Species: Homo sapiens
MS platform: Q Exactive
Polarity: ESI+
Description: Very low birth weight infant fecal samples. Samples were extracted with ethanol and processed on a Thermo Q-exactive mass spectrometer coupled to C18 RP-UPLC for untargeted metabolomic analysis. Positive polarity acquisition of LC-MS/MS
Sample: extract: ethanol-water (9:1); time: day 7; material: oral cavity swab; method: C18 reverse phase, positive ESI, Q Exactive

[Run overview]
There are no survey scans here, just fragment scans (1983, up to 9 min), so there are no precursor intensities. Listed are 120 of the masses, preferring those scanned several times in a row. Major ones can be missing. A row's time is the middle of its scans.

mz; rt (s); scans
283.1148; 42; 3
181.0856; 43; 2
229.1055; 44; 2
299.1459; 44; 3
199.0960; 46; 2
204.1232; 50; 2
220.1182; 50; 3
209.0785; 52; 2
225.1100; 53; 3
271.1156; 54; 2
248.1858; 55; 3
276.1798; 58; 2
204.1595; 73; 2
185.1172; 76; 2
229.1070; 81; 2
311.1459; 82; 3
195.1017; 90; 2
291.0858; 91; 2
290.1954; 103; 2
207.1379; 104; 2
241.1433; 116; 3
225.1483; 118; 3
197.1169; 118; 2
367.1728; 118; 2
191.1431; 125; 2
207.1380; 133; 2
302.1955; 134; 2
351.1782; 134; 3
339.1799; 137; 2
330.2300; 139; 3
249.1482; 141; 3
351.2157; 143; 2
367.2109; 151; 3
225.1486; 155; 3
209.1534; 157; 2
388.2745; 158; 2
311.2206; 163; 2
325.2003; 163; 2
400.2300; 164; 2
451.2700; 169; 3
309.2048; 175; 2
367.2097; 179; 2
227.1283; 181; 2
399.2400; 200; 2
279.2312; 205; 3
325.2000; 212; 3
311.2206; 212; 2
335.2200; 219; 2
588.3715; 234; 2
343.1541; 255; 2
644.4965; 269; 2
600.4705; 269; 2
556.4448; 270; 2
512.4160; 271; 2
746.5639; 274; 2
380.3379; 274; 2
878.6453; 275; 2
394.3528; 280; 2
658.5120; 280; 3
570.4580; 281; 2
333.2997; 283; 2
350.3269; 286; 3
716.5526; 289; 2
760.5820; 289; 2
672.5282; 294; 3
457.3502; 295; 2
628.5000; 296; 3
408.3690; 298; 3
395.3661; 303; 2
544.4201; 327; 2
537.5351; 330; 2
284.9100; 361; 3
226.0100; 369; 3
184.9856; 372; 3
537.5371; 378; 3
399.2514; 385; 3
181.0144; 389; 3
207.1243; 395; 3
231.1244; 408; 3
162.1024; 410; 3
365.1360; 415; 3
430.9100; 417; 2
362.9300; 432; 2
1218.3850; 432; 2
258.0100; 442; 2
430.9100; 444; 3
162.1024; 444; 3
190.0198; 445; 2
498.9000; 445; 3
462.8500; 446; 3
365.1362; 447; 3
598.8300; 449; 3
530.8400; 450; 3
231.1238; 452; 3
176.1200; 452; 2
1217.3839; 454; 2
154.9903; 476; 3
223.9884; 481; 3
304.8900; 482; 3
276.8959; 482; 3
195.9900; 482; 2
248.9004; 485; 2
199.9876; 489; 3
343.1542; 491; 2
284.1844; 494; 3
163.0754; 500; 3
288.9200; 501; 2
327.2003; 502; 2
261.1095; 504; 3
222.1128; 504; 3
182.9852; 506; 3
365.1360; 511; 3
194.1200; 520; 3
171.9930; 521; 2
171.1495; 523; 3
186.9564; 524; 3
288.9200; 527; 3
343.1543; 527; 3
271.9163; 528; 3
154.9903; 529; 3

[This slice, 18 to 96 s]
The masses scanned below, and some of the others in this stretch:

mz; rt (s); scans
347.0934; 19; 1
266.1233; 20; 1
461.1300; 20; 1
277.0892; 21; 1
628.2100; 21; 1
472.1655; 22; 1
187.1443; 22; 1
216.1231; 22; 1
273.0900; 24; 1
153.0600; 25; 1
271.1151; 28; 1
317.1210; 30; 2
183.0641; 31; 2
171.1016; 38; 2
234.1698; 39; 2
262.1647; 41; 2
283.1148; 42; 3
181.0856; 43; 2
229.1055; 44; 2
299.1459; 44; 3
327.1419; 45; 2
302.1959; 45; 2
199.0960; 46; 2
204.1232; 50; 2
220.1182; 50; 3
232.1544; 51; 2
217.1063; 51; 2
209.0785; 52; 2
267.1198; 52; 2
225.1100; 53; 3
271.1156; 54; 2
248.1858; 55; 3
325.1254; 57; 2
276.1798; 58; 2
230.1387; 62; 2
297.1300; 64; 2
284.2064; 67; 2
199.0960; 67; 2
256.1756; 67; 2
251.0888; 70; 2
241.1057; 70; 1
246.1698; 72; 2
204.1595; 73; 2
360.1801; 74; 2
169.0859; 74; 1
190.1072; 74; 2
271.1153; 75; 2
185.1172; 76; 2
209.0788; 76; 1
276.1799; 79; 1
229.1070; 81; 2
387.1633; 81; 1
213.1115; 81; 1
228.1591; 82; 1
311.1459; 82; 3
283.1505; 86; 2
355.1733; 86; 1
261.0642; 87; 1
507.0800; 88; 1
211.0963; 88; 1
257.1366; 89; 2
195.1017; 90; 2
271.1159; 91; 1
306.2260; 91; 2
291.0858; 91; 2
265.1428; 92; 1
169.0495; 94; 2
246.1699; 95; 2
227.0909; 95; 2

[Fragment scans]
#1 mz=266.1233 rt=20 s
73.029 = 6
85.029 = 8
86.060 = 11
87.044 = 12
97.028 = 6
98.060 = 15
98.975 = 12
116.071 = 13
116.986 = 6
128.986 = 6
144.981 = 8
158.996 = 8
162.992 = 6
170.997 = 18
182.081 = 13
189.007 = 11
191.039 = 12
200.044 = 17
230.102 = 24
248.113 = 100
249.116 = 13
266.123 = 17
Likely formula C10H19NO7 ([M+H]+, ion C10H20NO7+). Confidence 1.00.
Assigned peaks:
73.029 = C3H5O2+
85.029 = C4H5O2+
86.060 = C4H8NO+
87.044 = C4H7O2+
97.028 = C5H5O2+
98.060 = C5H8NO+
116.071 = C5H10NO2+
182.081 = C9H12NO3+
230.102 = C10H16NO5+ loss of 2 H2O
248.113 = C10H18NO6+ loss of H2O
266.123 = C10H20NO7+ precursor

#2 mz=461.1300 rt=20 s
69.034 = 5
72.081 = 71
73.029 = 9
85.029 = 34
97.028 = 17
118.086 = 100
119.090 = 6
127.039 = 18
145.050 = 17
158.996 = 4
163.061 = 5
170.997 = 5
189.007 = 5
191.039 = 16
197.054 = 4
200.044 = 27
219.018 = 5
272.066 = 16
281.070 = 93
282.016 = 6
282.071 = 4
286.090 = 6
Small ions: 118.086 C5H12NO2+, 85.029 C4H5O2+, 73.029 C3H5O2+, 72.081 C4H10N+, 69.034 C4H5O+.

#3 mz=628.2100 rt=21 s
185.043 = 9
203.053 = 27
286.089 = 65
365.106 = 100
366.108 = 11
No annotation.

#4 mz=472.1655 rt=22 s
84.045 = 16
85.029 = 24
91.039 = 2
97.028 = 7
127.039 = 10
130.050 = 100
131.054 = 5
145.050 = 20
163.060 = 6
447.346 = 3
Likely formula C17H29NO14 ([M+H]+, ion C17H30NO14+). Confidence 0.70.
Assigned peaks:
84.045 = C4H6NO+
85.029 = C4H5O2+
97.028 = C5H5O2+
127.039 = C6H7O3+
130.050 = C5H8NO3+
145.050 = C6H9O4+
163.060 = C6H11O5+

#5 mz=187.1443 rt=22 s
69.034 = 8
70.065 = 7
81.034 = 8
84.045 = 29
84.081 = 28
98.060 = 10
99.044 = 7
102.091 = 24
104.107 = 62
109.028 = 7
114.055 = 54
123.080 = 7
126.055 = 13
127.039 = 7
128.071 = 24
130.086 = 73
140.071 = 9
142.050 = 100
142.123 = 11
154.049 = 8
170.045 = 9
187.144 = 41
Best ion formula, uncertain: C9H19N2O2+. This spectrum alone may not be enough to confirm it. Confidence 0.81.
Possible structures for C9H18N2O2 [M+H]+ (probability):
N'-propylhexanediamide, CCCNC(=O)CCCCC(N)=O: 40%
something else: 60%
Assigned peaks:
69.034 = C4H5O+
70.065 = C4H8N+
81.034 = C5H5O+
84.045 = C4H6NO+
84.081 = C5H10N+
98.060 = C5H8NO+ loss of C4H11NO
99.044 = C5H7O2+ loss of C4H12N2
102.091 = C5H12NO+ loss of C4H7NO
104.107 = C5H14NO+ loss of C4H5NO
114.055 = C5H8NO2+ loss of C4H11N
128.071 = C6H10NO2+ loss of C3H9N
130.086 = C6H12NO2+ loss of C3H7N
142.123 = C8H16NO+ loss of CH3NO
187.144 = C9H19N2O2+ precursor

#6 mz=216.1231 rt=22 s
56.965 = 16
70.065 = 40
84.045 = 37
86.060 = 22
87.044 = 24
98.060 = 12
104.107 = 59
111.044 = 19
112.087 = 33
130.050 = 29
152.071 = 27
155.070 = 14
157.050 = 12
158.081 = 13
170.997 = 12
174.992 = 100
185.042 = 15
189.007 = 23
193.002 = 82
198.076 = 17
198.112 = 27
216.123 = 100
Likely formula C10H17NO4 ([M+H]+, ion C10H18NO4+). Confidence 0.74.
Assigned peaks:
70.065 = C4H8N+
84.045 = C4H6NO+
86.060 = C4H8NO+
87.044 = C4H7O2+
98.060 = C5H8NO+
104.107 = C5H14NO+
111.044 = C6H7O2+
130.050 = C5H8NO3+ loss of C5H10O
152.071 = C8H10NO2+
155.070 = C8H11O3+ loss of C2H7NO
157.050 = C7H9O4+ loss of C3H9N
158.081 = C7H12NO3+ loss of C3H6O
198.112 = C10H16NO3+ loss of H2O
216.123 = C10H18NO4+ precursor

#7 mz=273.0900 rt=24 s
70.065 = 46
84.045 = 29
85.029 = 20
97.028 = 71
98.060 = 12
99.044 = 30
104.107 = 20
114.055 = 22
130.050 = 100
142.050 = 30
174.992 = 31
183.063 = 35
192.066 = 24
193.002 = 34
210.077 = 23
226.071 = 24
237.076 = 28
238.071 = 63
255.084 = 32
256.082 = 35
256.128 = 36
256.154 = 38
Small ions: 142.050 C6H8NO3+, 130.050 C5H8NO3+, 114.055 C5H8NO2+, 104.107 C5H14NO+, 98.060 C5H8NO+, 85.029 C4H5O2+, 84.045 C4H6NO+, 70.065 C4H8N+.

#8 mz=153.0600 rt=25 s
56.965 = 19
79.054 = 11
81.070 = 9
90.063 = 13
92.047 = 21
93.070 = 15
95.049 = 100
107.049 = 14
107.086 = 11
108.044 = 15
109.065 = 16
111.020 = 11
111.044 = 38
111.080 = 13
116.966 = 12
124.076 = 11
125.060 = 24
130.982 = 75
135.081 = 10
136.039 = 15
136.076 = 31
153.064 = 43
Best ion formula, uncertain: C5H6N5O+. The selected precursor is its M+1 isotope peak.

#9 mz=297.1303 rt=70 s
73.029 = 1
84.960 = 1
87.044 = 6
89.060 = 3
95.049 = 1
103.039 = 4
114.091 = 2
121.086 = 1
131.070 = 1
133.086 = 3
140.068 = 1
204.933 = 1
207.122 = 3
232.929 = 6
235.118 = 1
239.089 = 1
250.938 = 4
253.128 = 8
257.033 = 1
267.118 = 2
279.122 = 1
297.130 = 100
Best ion formula, uncertain: C13H22NaO6+. This ion alone may not settle the call.

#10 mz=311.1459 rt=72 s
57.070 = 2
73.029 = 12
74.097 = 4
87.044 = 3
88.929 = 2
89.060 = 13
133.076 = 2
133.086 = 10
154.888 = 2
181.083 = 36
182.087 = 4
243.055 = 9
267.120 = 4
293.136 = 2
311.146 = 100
Best ion formula, uncertain: C14H24NaO6+. A better scan would help confirm this. Confidence 0.69.
Assigned peaks:
57.070 = C4H9+
73.029 = C3H5O2+
87.044 = C4H7O2+
89.060 = C4H9O2+
133.086 = C6H13O3+
181.083 = C8H14NaO3+
267.120 = C12H20NaO5+ loss of C2H4O
293.136 = C14H22NaO5+ loss of H2O
311.146 = C14H24NaO6+ precursor

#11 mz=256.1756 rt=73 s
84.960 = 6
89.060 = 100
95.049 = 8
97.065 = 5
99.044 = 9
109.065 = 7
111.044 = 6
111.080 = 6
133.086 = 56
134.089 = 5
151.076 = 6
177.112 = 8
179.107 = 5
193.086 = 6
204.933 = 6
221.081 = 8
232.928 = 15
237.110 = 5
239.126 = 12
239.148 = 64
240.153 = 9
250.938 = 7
[M+NH4]+ of C10H22O6; best candidate, uncertain: pentaethylene glycol, OCCOCCOCCOCCOCCO. Confidence 0.62. Likely class: Organooxygen compounds.
Possible structures for C10H22O6 [M+NH4]+ (probability):
pentaethylene glycol, OCCOCCOCCOCCOCCO: 62%
something else: 38%
Assigned peaks:
89.060 = C4H9O2+
95.049 = C6H7O+
97.065 = C6H9O+
99.044 = C5H7O2+
109.065 = C7H9O+
111.044 = C6H7O2+
111.080 = C7H11O+
133.086 = C6H13O3+
177.112 = C8H17O4+
239.148 = C10H23O6+ loss of NH3

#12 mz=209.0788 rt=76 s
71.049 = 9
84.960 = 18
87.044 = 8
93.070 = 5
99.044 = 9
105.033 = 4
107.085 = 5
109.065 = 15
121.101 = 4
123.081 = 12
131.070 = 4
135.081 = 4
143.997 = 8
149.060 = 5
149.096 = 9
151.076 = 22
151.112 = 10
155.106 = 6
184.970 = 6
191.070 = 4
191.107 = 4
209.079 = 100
Likely formula C9H14O4 ([M+Na]+, ion C9H14NaO4+). This ion alone may not settle the call. Confidence 0.80.
Assigned peaks:
71.049 = C4H7O+
87.044 = C4H7O2+
93.070 = C7H9+
99.044 = C5H7O2+
105.033 = C7H5O+
107.085 = C8H11+
109.065 = C7H9O+
131.070 = C6H11O3+ loss of C3H3NaO
135.081 = C9H11O+
149.060 = C9H9O2+
151.076 = C9H11O2+
209.079 = C9H14NaO4+ precursor

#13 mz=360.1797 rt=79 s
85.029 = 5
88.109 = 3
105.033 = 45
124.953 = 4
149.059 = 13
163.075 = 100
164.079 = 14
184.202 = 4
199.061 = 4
[M+NH4]+ of C20H22O5; best candidate, uncertain: Di(propylene glycol) dibenzoate, CC(COCC(C)OC(=O)c1ccccc1)OC(=O)c1ccccc1. Confidence 0.62.
Possible structures for C20H22O5 [M+NH4]+ (probability):
Di(propylene glycol) dibenzoate, CC(COCC(C)OC(=O)c1ccccc1)OC(=O)c1ccccc1: 62%
2-(2-benzoyloxypropoxy)propyl benzoate, CC(COC(=O)c1ccccc1)OCC(C)OC(=O)c1ccccc1: 14%
2-(1-benzoyloxypropan-2-yloxy)propyl benzoate, CC(COC(=O)c1ccccc1)OC(C)COC(=O)c1ccccc1: 6%
3-(3-benzoyloxypropoxy)propyl benzoate, O=C(OCCCOCCCOC(=O)c1ccccc1)c1ccccc1: 4%
something else: 14%
Assigned peaks:
85.029 = C4H5O2+
105.033 = C7H5O+
149.059 = C9H9O2+
163.075 = C10H11O2+
199.061 = C9H11O5+

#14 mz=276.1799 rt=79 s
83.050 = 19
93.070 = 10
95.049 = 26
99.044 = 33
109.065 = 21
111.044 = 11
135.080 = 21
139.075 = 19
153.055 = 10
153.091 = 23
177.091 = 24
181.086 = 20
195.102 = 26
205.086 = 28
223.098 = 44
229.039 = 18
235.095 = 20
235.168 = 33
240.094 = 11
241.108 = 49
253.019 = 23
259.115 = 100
Best ion formula, uncertain: C13H26NO5+. This ion alone may not settle the call. Much of the strong signal is not assigned to this ion.

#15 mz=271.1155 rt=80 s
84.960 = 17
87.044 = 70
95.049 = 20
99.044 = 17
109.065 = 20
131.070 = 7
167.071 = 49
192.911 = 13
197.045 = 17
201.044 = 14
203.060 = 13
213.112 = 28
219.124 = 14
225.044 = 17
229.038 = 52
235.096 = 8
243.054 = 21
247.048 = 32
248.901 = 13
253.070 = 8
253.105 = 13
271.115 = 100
Ion formula C11H20NaO6+; adduct and structure open. This ion alone may not settle the call.

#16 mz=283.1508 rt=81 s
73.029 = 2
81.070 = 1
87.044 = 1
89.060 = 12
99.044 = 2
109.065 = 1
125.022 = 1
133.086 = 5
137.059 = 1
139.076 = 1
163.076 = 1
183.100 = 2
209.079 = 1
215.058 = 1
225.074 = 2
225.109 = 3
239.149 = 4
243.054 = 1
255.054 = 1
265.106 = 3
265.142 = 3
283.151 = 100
Best ion formula, uncertain: C13H24NaO5+. A better scan would help confirm this. Confidence 0.84.
Assigned peaks:
73.029 = C3H5O2+
81.070 = C6H9+
87.044 = C4H7O2+
89.060 = C4H9O2+
99.044 = C5H7O2+
109.065 = C7H9O+
125.022 = C4H6NaO3+
133.086 = C6H13O3+
137.059 = C8H9O2+
139.076 = C8H11O2+
163.076 = C10H11O2+
183.100 = C8H16NaO3+
209.079 = C9H14NaO4+ loss of C4H10O
225.074 = C9H14NaO5+ loss of C4H10
225.109 = C10H18NaO4+ loss of C3H6O
265.142 = C13H22NaO4+ loss of H2O
283.151 = C13H24NaO5+ precursor

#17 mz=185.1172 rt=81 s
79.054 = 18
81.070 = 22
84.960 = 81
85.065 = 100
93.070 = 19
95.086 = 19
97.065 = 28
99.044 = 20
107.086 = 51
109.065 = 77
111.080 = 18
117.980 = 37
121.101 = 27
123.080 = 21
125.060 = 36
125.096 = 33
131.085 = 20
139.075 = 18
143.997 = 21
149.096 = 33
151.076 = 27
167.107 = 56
Likely formula C10H16O3 ([M+H]+, ion C10H17O3+). Confidence 0.83.
Assigned peaks:
79.054 = C6H7+
81.070 = C6H9+
85.065 = C5H9O+
93.070 = C7H9+ loss of C3H8O3
95.086 = C7H11+ loss of C3H6O3
97.065 = C6H9O+ loss of C4H8O2
99.044 = C5H7O2+ loss of C5H10O
107.086 = C8H11+ loss of C2H6O3
109.065 = C7H9O+ loss of C3H8O2
111.080 = C7H11O+ loss of C3H6O2
125.060 = C7H9O2+ loss of C3H8O
131.085 = C10H11+ loss of 3 H2O
139.075 = C8H11O2+ loss of C2H6O
149.096 = C10H13O+ loss of 2 H2O
151.076 = C9H11O2+
167.107 = C10H15O2+ loss of H2O

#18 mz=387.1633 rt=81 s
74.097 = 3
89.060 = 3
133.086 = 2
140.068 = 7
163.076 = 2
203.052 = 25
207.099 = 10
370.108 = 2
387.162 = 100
Likely formula C16H28O9 ([M+Na]+, ion C16H28NaO9+). Confidence 0.94.
Assigned peaks:
89.060 = C4H9O2+
133.086 = C6H13O3+
163.076 = C10H11O2+
203.052 = C6H12NaO6+
207.099 = C10H16NaO3+
387.162 = C16H28NaO9+ precursor

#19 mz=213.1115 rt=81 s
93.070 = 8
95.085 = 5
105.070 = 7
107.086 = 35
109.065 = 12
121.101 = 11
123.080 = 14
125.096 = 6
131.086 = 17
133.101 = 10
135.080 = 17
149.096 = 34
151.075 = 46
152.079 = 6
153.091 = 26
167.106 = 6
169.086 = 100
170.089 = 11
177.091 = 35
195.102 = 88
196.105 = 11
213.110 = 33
Ion formula C11H17O4+; adduct and structure open. A better scan would help confirm this. Confidence 0.96.
Assigned peaks:
93.070 = C7H9+
95.085 = C7H11+
105.070 = C8H9+
107.086 = C8H11+
109.065 = C7H9O+
131.086 = C10H11+
133.101 = C10H13+ loss of CH4O4
135.080 = C9H11O+ loss of C2H6O3
149.096 = C10H13O+ loss of CH2O2 + H2O
151.075 = C9H11O2+ loss of C2H6O2
153.091 = C9H13O2+ loss of C2H4O2
167.106 = C10H15O2+ loss of CH2O2
169.086 = C9H13O3+ loss of C2H4O
177.091 = C11H13O2+ loss of 2 H2O
195.102 = C11H15O3+ loss of H2O
213.110 = C11H17O4+ precursor

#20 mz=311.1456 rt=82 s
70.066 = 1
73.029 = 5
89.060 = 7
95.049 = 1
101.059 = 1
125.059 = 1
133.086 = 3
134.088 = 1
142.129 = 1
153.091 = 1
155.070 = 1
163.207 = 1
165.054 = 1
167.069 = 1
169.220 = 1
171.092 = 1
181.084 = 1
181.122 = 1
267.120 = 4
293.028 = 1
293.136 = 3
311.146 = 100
Tentative formulas, best first: C11H23N2O8+ 0.53. If right, neutral C11H22N2O8, [M+H]+. Assuming C11H23N2O8+: peaks explained: 293.136 C11H21N2O7+, 267.120 C9H19N2O7+, 165.054 C9H9O3+, 155.070 C8H11O3+, 153.091 C9H13O2+, 133.086 C6H13O3+, 125.059 C7H9O2+, 101.059 C5H9O2+, 95.049 C6H7O+, 89.060 C4H9O2+, 73.029 C3H5O2+, 70.066 C4H8N+. Neutral losses: H2O to 293.136.

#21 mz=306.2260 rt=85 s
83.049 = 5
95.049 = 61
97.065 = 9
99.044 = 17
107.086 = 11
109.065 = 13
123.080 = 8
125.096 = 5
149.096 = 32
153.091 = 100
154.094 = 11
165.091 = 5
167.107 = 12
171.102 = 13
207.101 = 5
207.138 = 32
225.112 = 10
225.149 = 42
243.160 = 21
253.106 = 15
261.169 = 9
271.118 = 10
Best ion formula, uncertain: C15H32NO5+. Confidence 0.69.
Assigned peaks:
83.049 = C5H7O+
95.049 = C6H7O+
97.065 = C6H9O+
99.044 = C5H7O2+
107.086 = C8H11+
109.065 = C7H9O+
149.096 = C10H13O+
153.091 = C9H13O2+
165.091 = C10H13O2+
167.107 = C10H15O2+
207.138 = C13H19O2+
225.149 = C13H21O3+
243.160 = C13H23O4+
261.169 = C13H25O5+ loss of C2H7N

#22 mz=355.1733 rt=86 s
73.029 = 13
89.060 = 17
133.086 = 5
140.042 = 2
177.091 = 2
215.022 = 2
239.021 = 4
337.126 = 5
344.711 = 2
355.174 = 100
Tentative formulas, best first: C16H28NaO7+ 0.13. Small ions: 133.086 C6H13O3+, 89.060 C4H9O2+, 73.029 C3H5O2+.

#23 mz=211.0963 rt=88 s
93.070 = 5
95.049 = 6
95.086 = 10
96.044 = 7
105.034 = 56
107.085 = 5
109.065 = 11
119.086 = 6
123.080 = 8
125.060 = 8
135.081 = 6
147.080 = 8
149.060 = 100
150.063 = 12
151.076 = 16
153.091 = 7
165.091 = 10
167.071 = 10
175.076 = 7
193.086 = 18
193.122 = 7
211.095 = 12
[M+H]+ of C11H14O4, probably 2-(2-Hydroxyethoxy)ethyl benzoate, O=C(OCCOCCO)c1ccccc1. Confidence 0.70. Likely class: Benzene and substituted derivatives.
Possible structures for C11H14O4 [M+H]+ (probability):
2-(2-Hydroxyethoxy)ethyl benzoate, O=C(OCCOCCO)c1ccccc1: 70%
something else: 30%
Assigned peaks:
93.070 = C7H9+
95.049 = C6H7O+
95.086 = C7H11+
105.034 = C7H5O+ benzoyl
107.085 = C8H11+
109.065 = C7H9O+
119.086 = C9H11+ loss of C2H4O4
125.060 = C7H9O2+ loss of C4H6O2
135.081 = C9H11O+ loss of C2H4O3
147.080 = C10H11O+ loss of CH2O2 + H2O
149.060 = C9H9O2+ loss of C2H6O2
151.076 = C9H11O2+ loss of C2H4O2
153.091 = C9H13O2+ loss of C2H2O2
165.091 = C10H13O2+ loss of CH2O2
167.071 = C9H11O3+ loss of C2H4O
175.076 = C11H11O2+ loss of 2 H2O
193.086 = C11H13O3+ loss of H2O
211.095 = C11H15O4+ precursor

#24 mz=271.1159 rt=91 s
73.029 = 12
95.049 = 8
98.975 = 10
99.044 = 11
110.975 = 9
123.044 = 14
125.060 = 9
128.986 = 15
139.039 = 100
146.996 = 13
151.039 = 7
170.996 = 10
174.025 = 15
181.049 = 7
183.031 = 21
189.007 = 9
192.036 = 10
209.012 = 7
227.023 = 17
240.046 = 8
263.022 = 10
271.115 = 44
Best ion formula, uncertain: C13H19O6+. A better scan would help confirm this. Confidence 0.71.
Possible structures for C13H18O6 [M+H]+ (probability):
COC(=O)C1=COC(C)C(C=O)C1CC1OCCO1: 19%
something else: 81%
Assigned peaks:
73.029 = C3H5O2+
95.049 = C6H7O+
99.044 = C5H7O2+
123.044 = C7H7O2+
125.060 = C7H9O2+
139.039 = C7H7O3+
151.039 = C8H7O3+
181.049 = C9H9O4+ loss of C4H10O2
271.115 = C13H19O6+ precursor

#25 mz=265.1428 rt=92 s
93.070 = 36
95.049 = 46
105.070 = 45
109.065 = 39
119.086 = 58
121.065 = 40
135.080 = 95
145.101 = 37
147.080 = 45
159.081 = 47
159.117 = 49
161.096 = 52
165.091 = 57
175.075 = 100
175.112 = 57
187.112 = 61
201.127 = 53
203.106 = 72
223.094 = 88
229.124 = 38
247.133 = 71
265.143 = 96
Likely formula C15H20O4 ([M+H]+, ion C15H21O4+). Confidence 0.84.
Assigned peaks:
93.070 = C7H9+
95.049 = C6H7O+
105.070 = C8H9+
109.065 = C7H9O+
119.086 = C9H11+
121.065 = C8H9O+
135.080 = C9H11O+
145.101 = C11H13+
147.080 = C10H11O+
159.081 = C11H11O+
159.117 = C12H15+
161.096 = C11H13O+
165.091 = C10H13O2+
175.075 = C11H11O2+ loss of C4H10O2
175.112 = C12H15O+ loss of C3H6O3
187.112 = C13H15O+ loss of C2H6O3
201.127 = C14H17O+ loss of CH2O2 + H2O
203.106 = C13H15O2+ loss of C2H6O2
229.124 = C15H17O2+ loss of 2 H2O
247.133 = C15H19O3+ loss of H2O
265.143 = C15H21O4+ precursor

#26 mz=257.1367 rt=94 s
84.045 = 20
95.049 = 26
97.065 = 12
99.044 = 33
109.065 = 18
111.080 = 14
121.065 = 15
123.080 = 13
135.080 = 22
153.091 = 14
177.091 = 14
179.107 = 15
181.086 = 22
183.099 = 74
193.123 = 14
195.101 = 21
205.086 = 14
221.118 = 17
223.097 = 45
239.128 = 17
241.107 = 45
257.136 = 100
Small ions: 84.045 C4H6NO+.

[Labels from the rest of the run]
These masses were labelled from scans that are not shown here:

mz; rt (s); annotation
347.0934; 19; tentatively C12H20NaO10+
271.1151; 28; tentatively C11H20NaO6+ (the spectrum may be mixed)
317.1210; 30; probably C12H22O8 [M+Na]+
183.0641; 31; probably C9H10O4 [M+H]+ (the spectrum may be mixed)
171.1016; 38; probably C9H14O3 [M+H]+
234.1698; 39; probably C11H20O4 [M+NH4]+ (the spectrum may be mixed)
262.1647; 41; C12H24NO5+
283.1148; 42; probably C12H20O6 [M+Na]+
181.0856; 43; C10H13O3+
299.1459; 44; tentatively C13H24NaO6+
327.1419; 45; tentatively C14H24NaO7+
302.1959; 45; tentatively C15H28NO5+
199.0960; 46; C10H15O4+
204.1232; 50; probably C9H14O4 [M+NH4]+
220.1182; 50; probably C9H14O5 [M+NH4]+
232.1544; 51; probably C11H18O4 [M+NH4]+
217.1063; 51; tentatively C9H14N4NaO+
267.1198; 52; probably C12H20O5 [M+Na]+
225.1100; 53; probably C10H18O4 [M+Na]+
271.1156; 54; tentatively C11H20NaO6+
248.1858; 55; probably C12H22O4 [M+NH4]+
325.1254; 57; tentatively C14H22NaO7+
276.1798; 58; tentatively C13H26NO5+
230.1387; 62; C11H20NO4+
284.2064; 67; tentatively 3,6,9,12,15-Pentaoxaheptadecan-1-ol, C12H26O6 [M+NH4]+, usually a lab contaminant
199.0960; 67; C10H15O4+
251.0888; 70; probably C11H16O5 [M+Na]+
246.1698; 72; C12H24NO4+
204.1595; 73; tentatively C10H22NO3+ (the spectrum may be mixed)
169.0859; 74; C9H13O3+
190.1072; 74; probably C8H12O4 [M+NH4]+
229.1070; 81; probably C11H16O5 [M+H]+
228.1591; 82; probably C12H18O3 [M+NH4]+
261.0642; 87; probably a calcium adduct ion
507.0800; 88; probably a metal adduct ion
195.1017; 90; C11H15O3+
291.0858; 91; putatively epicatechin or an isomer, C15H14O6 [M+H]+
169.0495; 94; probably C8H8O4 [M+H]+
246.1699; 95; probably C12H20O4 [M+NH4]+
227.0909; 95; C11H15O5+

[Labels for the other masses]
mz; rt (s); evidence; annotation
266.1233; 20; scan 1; probably C10H19NO7 [M+H]+
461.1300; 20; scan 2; unassigned
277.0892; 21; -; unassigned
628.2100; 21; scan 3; unassigned
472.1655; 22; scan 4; probably C17H29NO14 [M+H]+
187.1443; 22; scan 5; tentatively C9H19N2O2+
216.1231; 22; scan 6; probably C10H17NO4 [M+H]+
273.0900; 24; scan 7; unassigned
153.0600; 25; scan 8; perhaps an isotope peak of C5H6N5O+
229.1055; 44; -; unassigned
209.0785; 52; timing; probably [M+Na]+ of the molecule that gives 204.1232 (C9H14O4)
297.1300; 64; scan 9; tentatively C13H22NaO6+
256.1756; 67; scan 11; tentatively pentaethylene glycol, C10H22O6 [M+NH4]+, usually a lab contaminant
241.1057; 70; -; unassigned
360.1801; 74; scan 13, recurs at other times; tentatively Di(propylene glycol) dibenzoate, C20H22O5 [M+NH4]+, usually a lab contaminant (perhaps background, or a peak's tail)
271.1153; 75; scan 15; probably C11H20NaO6+
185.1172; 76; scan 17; probably C10H16O3 [M+H]+
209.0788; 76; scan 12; probably C9H14O4 [M+Na]+
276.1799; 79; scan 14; tentatively C13H26NO5+ (the spectrum may be mixed)
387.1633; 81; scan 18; probably C16H28O9 [M+Na]+
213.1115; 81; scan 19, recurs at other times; probably C11H17O4+ (perhaps background, or a peak's tail)
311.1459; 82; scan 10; tentatively C14H24NaO6+
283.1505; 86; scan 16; tentatively C13H24NaO5+
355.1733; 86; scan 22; unassigned
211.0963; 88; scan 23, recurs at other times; likely 2-(2-Hydroxyethoxy)ethyl benzoate, C11H14O4 [M+H]+, usually a lab contaminant (perhaps background, or a peak's tail)
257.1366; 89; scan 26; unassigned
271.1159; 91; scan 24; tentatively C13H19O6+
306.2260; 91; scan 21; tentatively C15H32NO5+
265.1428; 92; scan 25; probably C15H20O4 [M+H]+

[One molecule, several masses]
- At 50 s, 2 masses probably come from one molecule, C9H14O4: 204.1232 [M+NH4]+ and 209.0785 [M+Na]+.